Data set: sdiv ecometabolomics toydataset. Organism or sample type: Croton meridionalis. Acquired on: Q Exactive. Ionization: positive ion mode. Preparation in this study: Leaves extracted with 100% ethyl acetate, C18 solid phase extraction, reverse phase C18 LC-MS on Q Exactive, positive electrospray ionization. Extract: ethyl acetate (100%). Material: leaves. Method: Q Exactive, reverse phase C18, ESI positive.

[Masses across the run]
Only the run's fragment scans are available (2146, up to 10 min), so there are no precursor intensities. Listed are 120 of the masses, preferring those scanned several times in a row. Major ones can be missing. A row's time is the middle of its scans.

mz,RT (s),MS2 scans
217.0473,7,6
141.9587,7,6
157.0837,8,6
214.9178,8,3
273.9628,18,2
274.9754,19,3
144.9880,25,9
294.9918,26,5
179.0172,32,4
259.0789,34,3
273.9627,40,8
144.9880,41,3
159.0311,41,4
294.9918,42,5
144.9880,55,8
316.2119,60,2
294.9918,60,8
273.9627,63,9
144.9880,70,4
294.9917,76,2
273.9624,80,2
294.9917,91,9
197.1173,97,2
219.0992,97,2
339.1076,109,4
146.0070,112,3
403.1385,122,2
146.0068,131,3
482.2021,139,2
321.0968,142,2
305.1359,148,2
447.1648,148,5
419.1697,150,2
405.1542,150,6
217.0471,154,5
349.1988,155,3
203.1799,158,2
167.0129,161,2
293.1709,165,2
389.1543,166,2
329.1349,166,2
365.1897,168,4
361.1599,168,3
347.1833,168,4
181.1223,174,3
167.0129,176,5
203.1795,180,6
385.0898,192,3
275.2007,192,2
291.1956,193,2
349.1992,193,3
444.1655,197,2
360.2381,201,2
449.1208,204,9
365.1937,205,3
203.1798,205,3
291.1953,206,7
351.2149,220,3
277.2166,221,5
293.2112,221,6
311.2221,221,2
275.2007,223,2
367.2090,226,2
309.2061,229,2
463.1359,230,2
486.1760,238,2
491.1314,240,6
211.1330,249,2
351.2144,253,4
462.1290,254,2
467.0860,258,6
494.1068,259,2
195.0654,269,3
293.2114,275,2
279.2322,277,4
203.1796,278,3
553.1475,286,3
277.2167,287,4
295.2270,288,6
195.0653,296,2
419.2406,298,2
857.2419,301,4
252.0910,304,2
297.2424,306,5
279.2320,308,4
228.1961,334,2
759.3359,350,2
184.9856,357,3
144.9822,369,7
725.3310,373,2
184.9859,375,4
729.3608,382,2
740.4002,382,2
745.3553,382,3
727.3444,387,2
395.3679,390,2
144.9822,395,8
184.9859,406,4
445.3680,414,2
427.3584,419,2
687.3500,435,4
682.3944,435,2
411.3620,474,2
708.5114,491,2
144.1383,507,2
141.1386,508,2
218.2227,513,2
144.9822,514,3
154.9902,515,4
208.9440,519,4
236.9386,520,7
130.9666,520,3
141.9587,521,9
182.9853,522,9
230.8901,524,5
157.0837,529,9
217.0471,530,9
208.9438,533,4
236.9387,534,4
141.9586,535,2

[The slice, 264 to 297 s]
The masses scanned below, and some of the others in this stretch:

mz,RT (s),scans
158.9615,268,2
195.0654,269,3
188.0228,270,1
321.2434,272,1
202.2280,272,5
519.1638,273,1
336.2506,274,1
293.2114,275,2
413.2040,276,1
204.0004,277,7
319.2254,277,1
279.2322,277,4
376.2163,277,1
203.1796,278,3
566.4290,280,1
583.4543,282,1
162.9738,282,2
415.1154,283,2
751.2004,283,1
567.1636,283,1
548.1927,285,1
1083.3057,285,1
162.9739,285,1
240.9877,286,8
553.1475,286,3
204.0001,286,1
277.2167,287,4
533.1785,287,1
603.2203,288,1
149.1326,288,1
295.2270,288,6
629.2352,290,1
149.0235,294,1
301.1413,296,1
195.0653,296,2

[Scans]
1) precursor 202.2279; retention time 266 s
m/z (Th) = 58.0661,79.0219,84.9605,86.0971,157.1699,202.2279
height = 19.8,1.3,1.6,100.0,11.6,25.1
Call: Composition C11H28N3+; not identified further.
Ranked candidates for C11H27N3 [M+H]+:
  2,6,10-Trimethyl-2,6,10-triazaundecane, CN(C)CCCN(C)CCCN(C)C 51%
  something else 49%
Fragment ions:
  202.2279: C11H28N3+ precursor
  157.1699: C9H21N2+ (loss of C2H7N)
  86.0971: C5H12N+ (loss of C6H16N2)
  58.0661: C3H8N+ (loss of C8H20N2)

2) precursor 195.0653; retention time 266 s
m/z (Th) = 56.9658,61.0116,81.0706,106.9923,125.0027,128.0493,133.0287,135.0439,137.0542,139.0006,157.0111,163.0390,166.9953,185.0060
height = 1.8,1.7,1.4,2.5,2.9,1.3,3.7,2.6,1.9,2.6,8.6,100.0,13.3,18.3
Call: [M+H]+ of C10H10O4, probably Dimethyl phthalate, COC(=O)c1ccccc1C(=O)OC.
Ranked candidates for C10H10O4 [M+H]+:
  Dimethyl phthalate, COC(=O)c1ccccc1C(=O)OC 72%
  something else 28%
Fragment ions:
  163.0390: C9H7O3+ (loss of CH4O)

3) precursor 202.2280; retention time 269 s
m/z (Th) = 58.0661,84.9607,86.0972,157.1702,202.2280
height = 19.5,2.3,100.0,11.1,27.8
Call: Composition C11H28N3+; not identified further. Class: Organonitrogen compounds.
Ranked candidates for C11H27N3 [M+H]+:
  2,6,10-Trimethyl-2,6,10-triazaundecane, CN(C)CCCN(C)CCCN(C)C 51%
  something else 49%
Fragment ions:
  202.2280: C11H28N3+ precursor
  157.1702: C9H21N2+ (loss of C2H7N)
  86.0972: C5H12N+ (loss of C6H16N2)
  58.0661: C3H8N+ (loss of C8H20N2)

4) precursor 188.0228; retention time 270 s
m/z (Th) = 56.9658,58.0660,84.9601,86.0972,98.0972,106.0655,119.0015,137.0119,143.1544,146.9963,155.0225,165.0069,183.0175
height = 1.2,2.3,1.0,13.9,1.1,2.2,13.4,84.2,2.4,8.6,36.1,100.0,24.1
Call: Probably not a sample metabolite as such: calcium adduct ion, CaC5H10NO4+.

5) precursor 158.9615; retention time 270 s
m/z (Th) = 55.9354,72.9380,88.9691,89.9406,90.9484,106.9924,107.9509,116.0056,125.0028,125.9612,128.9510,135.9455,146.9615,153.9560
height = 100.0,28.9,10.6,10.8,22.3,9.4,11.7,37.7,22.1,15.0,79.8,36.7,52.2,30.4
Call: Likely salt cluster ion.

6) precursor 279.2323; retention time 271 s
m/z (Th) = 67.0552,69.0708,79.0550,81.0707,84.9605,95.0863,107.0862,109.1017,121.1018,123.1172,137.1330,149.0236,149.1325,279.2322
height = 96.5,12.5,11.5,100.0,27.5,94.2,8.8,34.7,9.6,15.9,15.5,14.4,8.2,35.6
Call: Composition C18H31O2+; not identified further. Class: Fatty Acyls.
Fragment ions:
  279.2322: C18H31O2+ precursor
  149.1325: C11H17+ (loss of C7H14O2)
  137.1330: C10H17+ (loss of C8H14O2)
  123.1172: C9H15+ (loss of C9H16O2)
  121.1018: C9H13+ (loss of C9H18O2)
  109.1017: C8H13+ (loss of C10H18O2)
  107.0862: C8H11+ (loss of C10H20O2)
  95.0863: C7H11+ (loss of C11H20O2)
  81.0707: C6H9+ (loss of C12H22O2)
  79.0550: C6H7+
  69.0708: C5H9+
  67.0552: C5H7+

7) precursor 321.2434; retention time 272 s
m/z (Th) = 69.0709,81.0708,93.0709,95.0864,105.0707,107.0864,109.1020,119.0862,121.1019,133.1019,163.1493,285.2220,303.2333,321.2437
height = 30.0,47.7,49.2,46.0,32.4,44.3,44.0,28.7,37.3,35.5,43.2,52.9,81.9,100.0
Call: Composition C20H33O3+; not identified further.
Fragment ions:
  321.2437: C20H33O3+ precursor
  303.2333: C20H31O2+ (loss of H2O)
  285.2220: C20H29O+ (loss of 2 H2O)
  163.1493: C12H19+ (loss of C8H14O3)
  133.1019: C10H13+ (loss of C10H20O3)
  121.1019: C9H13+
  119.0862: C9H11+
  109.1020: C8H13+
  107.0864: C8H11+
  105.0707: C8H9+
  95.0864: C7H11+
  93.0709: C7H9+
  81.0708: C6H9+
  69.0709: C5H9+

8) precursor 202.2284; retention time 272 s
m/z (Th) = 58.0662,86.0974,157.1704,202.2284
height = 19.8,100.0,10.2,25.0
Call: Composition C11H28N3+; not identified further. Class: Organonitrogen compounds.
Ranked candidates for C11H27N3 [M+H]+:
  2,6,10-Trimethyl-2,6,10-triazaundecane, CN(C)CCCN(C)CCCN(C)C 51%
  something else 49%
Fragment ions:
  202.2284: C11H28N3+ precursor
  157.1704: C9H21N2+ (loss of C2H7N)
  86.0974: C5H12N+ (loss of C6H16N2)
  58.0662: C3H8N+ (loss of C8H20N2)

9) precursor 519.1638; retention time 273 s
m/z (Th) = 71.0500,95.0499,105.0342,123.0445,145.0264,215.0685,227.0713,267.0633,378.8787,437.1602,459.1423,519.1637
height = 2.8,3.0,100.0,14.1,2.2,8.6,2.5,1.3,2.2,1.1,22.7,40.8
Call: Mass differences fit C2H4O2 to 459.1423. Tentative formulas, best first: C27H28NaO9+ 0.42.

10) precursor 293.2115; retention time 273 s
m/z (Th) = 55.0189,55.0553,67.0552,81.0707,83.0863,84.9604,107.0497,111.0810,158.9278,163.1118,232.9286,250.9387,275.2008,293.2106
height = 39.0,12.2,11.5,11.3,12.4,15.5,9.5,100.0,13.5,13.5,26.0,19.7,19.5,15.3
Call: Composition C18H29O3+; not identified further.
Fragment ions:
  293.2106: C18H29O3+ precursor
  275.2008: C18H27O2+ (loss of H2O)
  163.1118: C11H15O+ (loss of C7H14O2)
  111.0810: C7H11O+ (loss of C11H18O2)
  107.0497: C7H7O+ (loss of C11H22O2)
  83.0863: C6H11+
  81.0707: C6H9+
  67.0552: C5H7+
  55.0553: C4H7+
  55.0189: C3H3O+

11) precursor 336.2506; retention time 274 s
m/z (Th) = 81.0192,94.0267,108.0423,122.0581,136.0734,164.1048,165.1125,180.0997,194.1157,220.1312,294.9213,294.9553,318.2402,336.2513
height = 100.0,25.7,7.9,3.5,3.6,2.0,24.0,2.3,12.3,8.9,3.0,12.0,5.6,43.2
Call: C18H35NNaO3+; most likely C18H35NO3 as [M+Na]+. No structure assigned.
Fragment ions:
  336.2513: C18H35NNaO3+ precursor
  318.2402: C18H33NNaO2+ (loss of H2O)
  220.1312: C11H19NNaO2+ (loss of C7H16O)
  194.1157: C9H17NNaO2+ (loss of C9H18O)
  108.0423: C4H7NNaO+
  94.0267: C3H5NNaO+

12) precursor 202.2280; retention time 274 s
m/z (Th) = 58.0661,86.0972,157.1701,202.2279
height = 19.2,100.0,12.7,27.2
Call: Composition C11H28N3+; not identified further.
Ranked candidates for C11H27N3 [M+H]+:
  2,6,10-Trimethyl-2,6,10-triazaundecane, CN(C)CCCN(C)CCCN(C)C 51%
  something else 49%
Fragment ions:
  202.2279: C11H28N3+ precursor
  157.1701: C9H21N2+ (loss of C2H7N)
  86.0972: C5H12N+ (loss of C6H16N2)
  58.0661: C3H8N+ (loss of C8H20N2)

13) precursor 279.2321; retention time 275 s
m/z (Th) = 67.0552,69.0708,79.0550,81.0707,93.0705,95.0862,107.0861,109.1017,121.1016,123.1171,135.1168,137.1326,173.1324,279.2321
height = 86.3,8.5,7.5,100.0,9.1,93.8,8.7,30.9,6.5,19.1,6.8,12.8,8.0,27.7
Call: Composition C18H31O2+; not identified further.
Fragment ions:
  279.2321: C18H31O2+ precursor
  137.1326: C10H17+ (loss of C8H14O2)
  135.1168: C10H15+ (loss of C8H16O2)
  123.1171: C9H15+ (loss of C9H16O2)
  121.1016: C9H13+ (loss of C9H18O2)
  109.1017: C8H13+ (loss of C10H18O2)
  107.0861: C8H11+ (loss of C10H20O2)
  95.0862: C7H11+ (loss of C11H20O2)
  93.0705: C7H9+ (loss of C11H22O2)
  81.0707: C6H9+ (loss of C12H22O2)
  79.0550: C6H7+
  69.0708: C5H9+
  67.0552: C5H7+

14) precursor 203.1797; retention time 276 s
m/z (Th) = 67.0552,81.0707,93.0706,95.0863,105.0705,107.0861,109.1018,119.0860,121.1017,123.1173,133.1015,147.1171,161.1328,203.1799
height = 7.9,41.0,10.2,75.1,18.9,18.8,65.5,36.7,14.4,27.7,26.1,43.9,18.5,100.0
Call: Composition C15H23+; not identified further.
Fragment ions:
  203.1799: C15H23+ precursor
  161.1328: C12H17+ (loss of C3H6)
  147.1171: C11H15+ (loss of C4H8)
  133.1015: C10H13+ (loss of C5H10)
  123.1173: C9H15+ (loss of C6H8)
  121.1017: C9H13+ (loss of C6H10)
  119.0860: C9H11+ (loss of C6H12)
  109.1018: C8H13+ (loss of C7H10)
  107.0861: C8H11+ (loss of C7H12)
  105.0705: C8H9+ (loss of C7H14)
  95.0863: C7H11+ (loss of C8H12)
  93.0706: C7H9+ (loss of C8H14)
  81.0707: C6H9+ (loss of C9H14)
  67.0552: C5H7+ (loss of C10H16)

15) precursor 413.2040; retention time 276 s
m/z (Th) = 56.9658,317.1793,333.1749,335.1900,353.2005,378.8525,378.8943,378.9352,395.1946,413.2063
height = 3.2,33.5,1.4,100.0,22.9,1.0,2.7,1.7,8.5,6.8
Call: Tentative formulas, best first: C19H33N4O2S2+ 0.15.

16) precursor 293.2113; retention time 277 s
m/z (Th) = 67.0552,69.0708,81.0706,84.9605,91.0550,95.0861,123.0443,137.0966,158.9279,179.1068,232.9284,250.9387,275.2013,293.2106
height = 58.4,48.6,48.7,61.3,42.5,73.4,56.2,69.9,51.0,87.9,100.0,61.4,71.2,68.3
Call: Composition C18H29O3+; not identified further.
Fragment ions:
  293.2106: C18H29O3+ precursor
  275.2013: C18H27O2+ (loss of H2O)
  179.1068: C11H15O2+ (loss of C7H14O)
  137.0966: C9H13O+ (loss of C9H16O2)
  123.0443: C7H7O2+ (loss of C11H22O)
  95.0861: C7H11+ (loss of C11H18O3)
  91.0550: C7H7+
  81.0706: C6H9+
  69.0708: C5H9+
  67.0552: C5H7+

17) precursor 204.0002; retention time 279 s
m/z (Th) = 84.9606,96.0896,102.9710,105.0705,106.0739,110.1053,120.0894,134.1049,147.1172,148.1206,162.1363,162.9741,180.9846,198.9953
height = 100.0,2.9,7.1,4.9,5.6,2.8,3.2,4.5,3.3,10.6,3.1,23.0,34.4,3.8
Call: Likely inorganic or metal-containing ion.

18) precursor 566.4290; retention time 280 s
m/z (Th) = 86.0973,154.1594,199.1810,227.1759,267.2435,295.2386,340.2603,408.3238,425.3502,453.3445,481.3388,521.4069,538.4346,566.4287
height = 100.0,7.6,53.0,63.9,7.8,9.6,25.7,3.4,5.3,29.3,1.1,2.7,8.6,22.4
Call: C30H56N5O5+; most likely C30H55N5O5 as [M+H]+. No structure assigned.
Ranked candidates for C30H55N5O5 [M+H]+:
  CC(C)CC1NC(=O)C(CC(C)C)NC(=O)C(CC(C)C)NC(=O)C(CC(C)C)NC(=O)C(CC(C)C)NC1=O 19%
  Viscumamide, CCC(C)C1NC(=O)C(CC(C)C)NC(=O)C(C(C)CC)NC(=O)C(CC(C)C)NC(=O)C(CC(C)C)NC1=O 13%
  Clavatustide C, CCC(C)C1NC(=O)C(CC(C)C)NC(=O)C(CC(C)C)NC(=O)C(CC(C)C)NC(=O)C(C(C)CC)NC1=O 7%
  Cyclo-(L-Ile-Leu-Leu-Leu-Leu), CCC(C)C1NC(=O)C(CC(C)C)NC(=O)C(CC(C)C)NC(=O)C(CC(C)C)NC(=O)C(CC(C)C)NC1=O 7%
  something else 54%
Fragment ions:
  566.4287: C30H56N5O5+ precursor
  538.4346: C29H56N5O4+ (loss of CO)
  453.3445: C24H45N4O4+ (loss of C6H11NO)
  425.3502: C23H45N4O3+ (loss of C7H11NO2)
  340.2603: C18H34N3O3+
  295.2386: C17H31N2O2+
  267.2435: C16H31N2O+
  227.1759: C12H23N2O2+
  199.1810: C11H23N2O+
  154.1594: C10H20N+
  86.0973: C5H12N+

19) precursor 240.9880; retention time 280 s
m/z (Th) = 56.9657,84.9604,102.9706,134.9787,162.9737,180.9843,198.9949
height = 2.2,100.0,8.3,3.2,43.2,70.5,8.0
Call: Likely inorganic or metal-containing ion.

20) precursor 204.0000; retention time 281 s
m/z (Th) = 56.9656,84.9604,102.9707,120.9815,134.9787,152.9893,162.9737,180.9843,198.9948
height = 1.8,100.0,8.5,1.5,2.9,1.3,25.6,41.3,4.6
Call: Likely inorganic or metal-containing ion.

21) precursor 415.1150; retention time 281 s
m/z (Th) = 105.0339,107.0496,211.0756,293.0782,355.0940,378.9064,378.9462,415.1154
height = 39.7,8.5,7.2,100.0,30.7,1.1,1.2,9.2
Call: Mass differences fit C2H4O2 to 355.0940. Small ions: 107.0496 C7H7O+. Tentative formulas, best first: C18H24O9P+ 0.36; C20H19N2O8+ 0.25; C23H20NaO6+ 0.16.

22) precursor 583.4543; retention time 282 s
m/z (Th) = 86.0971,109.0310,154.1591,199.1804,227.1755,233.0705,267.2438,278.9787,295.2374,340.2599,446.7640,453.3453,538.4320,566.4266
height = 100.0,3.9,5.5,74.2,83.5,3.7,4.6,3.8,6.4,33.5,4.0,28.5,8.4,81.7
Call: Appears at about the same time as scan 18, and the two masses fit one molecule, C30H55N5O5, as [M+H]+ there and [M+NH4]+ here. So this ion is probably C30H59N6O5+.
Ranked candidates for C30H55N5O5 [M+NH4]+:
  Viscumamide, CCC(C)C1NC(=O)C(CC(C)C)NC(=O)C(C(C)CC)NC(=O)C(CC(C)C)NC(=O)C(CC(C)C)NC1=O 15%
  CC(C)CC1NC(=O)C(CC(C)C)NC(=O)C(CC(C)C)NC(=O)C(CC(C)C)NC(=O)C(CC(C)C)NC1=O 5%
  something else 80%
Fragment ions:
  538.4320: C29H56N5O4+ (loss of CH3NO)
  453.3453: C24H45N4O4+ (loss of C6H14N2O)
  340.2599: C18H34N3O3+
  267.2438: C16H31N2O+
  227.1755: C12H23N2O2+
  199.1804: C11H23N2O+
  154.1591: C10H20N+
  86.0971: C5H12N+

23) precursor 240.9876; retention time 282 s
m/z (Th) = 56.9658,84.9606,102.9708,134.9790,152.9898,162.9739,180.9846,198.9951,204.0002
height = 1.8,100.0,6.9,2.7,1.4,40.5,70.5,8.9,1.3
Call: Likely inorganic or metal-containing ion.

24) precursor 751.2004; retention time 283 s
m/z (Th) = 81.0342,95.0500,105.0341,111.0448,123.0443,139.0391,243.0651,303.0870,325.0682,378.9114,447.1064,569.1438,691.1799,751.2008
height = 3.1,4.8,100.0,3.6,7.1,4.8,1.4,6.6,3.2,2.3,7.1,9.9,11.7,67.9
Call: Mass differences fit C2H4O2 to 691.1799. Tentative formulas, best first: C24H39N4O23+ 0.32; C39H36NaO14+ 0.24.

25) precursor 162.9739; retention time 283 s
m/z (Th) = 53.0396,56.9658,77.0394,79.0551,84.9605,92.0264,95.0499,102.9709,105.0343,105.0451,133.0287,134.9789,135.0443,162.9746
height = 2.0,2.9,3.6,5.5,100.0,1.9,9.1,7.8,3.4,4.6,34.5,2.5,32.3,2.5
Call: Probably not a sample metabolite as such: calcium adduct ion, CaC3H7O3S+.

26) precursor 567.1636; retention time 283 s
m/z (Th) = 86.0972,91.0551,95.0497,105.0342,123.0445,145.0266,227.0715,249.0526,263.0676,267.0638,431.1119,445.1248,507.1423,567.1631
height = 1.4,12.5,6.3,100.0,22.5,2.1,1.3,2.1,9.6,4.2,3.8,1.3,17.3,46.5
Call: Mass differences fit C2H4O2 to 507.1423. Small ions: 95.0497 C6H7O+, 91.0551 C7H7+.

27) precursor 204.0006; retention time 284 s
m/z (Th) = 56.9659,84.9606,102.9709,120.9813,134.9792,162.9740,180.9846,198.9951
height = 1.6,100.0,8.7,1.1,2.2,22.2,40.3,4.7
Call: Likely inorganic or metal-containing ion.

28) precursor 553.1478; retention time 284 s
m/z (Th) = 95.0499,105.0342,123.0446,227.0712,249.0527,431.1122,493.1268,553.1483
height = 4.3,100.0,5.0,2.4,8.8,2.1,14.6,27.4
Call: C30H26NaO9+; most likely C30H26O9 as [M+Na]+. No structure assigned.
Fragment ions:
  553.1483: C30H26NaO9+ precursor
  493.1268: C28H22NaO7+ (loss of C2H4O2)
  249.0527: C14H10NaO3+
  123.0446: C7H7O2+
  105.0342: C7H5O+
  95.0499: C6H7O+

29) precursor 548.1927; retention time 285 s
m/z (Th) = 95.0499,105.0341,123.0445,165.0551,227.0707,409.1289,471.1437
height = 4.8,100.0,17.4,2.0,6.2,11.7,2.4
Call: Elutes with scan 28, and the two masses fit one molecule, C30H26O9, as [M+Na]+ there and [M+NH4]+ here. That would make the ion C30H30NO9+.
Ranked candidates for C30H26O9 [M+NH4]+:
  CC(=O)OC1C(OC(=O)c2ccccc2)C=CC(OC(=O)c2ccccc2)C1(O)COC(=O)c1ccccc1 11%
  C#CCOC1OC(COC(=O)c2ccccc2)C(O)C(OC(=O)c2ccccc2)C1OC(=O)c1ccccc1 6%
  C#CCOC1OC(CO)C(OC(=O)c2ccccc2)C(OC(=O)c2ccccc2)C1OC(=O)c1ccccc1 4%
  something else 79%
Fragment ions:
  409.1289: C23H21O7+ (loss of C7H9NO2)
  227.0707: C14H11O3+
  123.0445: C7H7O2+
  105.0341: C7H5O+
  95.0499: C6H7O+

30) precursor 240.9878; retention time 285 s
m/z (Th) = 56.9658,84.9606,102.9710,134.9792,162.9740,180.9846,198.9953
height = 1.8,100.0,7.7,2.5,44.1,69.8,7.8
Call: Likely inorganic or metal-containing ion.

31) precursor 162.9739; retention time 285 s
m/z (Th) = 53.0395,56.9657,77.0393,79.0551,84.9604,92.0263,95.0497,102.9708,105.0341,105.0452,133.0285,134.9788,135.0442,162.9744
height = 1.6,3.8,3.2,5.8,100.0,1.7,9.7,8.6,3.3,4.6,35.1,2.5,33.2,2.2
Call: Probably not a sample metabolite as such: calcium adduct ion, CaC3H7O3S+.

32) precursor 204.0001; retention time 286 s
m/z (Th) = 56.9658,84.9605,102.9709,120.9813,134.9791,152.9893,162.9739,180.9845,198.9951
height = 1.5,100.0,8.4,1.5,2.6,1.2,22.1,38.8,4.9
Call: Likely inorganic or metal-containing ion.

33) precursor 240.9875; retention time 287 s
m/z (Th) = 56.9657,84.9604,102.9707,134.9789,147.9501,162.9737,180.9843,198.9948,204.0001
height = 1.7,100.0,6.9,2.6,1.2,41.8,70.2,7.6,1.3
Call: Likely inorganic or metal-containing ion.

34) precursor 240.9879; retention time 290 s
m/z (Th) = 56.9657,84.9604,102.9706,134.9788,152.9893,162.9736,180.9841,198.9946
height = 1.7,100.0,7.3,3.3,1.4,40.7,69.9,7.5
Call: Likely inorganic or metal-containing ion.

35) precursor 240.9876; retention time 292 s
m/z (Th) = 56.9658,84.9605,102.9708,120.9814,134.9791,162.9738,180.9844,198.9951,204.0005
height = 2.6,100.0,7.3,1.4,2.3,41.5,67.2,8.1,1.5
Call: Likely inorganic or metal-containing ion.

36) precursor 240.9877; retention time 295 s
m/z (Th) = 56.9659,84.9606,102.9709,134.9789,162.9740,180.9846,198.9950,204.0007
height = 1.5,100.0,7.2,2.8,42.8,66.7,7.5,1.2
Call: Likely inorganic or metal-containing ion.

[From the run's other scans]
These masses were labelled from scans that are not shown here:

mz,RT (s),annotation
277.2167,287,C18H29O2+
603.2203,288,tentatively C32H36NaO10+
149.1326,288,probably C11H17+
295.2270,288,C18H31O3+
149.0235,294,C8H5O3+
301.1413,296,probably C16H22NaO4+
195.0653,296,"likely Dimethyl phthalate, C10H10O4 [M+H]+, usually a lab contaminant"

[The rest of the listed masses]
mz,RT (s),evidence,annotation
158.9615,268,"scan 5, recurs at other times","probably a salt cluster ion (perhaps background, or a peak's tail)"
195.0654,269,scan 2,"likely Dimethyl phthalate, C10H10O4 [M+H]+, usually a lab contaminant"
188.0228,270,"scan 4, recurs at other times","probably a calcium adduct ion (perhaps background, or a peak's tail)"
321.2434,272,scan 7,C20H33O3+
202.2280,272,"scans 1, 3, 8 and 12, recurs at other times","C11H28N3+ (perhaps background, or a peak's tail)"
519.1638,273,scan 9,not assigned
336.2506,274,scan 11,probably C18H35NO3 [M+Na]+
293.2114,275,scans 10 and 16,C18H29O3+
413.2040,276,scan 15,not assigned
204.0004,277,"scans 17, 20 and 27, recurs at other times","probably an inorganic or metal-containing ion (perhaps background, or a peak's tail)"
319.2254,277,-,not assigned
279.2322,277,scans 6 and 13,C18H31O2+
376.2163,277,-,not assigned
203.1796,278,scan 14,C15H23+
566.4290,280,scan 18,probably C30H55N5O5 [M+H]+
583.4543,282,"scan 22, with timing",probably [M+NH4]+ of the molecule that gives 566.4290 (C30H55N5O5)
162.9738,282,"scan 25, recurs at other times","probably a calcium adduct ion (perhaps background, or a peak's tail)"
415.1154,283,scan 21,not assigned
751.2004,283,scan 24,not assigned
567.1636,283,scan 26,not assigned
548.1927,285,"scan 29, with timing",probably [M+NH4]+ of the molecule that gives 553.1475 (C30H26O9)
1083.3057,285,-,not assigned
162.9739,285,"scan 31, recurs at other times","probably a calcium adduct ion (perhaps background, or a peak's tail)"
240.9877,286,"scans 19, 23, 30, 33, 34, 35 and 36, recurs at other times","probably an inorganic or metal-containing ion (perhaps background, or a peak's tail)"
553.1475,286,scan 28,probably C30H26O9 [M+Na]+
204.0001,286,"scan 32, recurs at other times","probably an inorganic or metal-containing ion (perhaps background, or a peak's tail)"
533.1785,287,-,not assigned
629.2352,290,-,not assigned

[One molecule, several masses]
- At 280 s, 2 masses probably come from one molecule, C30H55N5O5: 566.4290 [M+H]+ and 583.4543 [M+NH4]+.
- At 286 s, 2 masses probably come from one molecule, C30H26O9: 553.1475 [M+Na]+ and 548.1927 [M+NH4]+.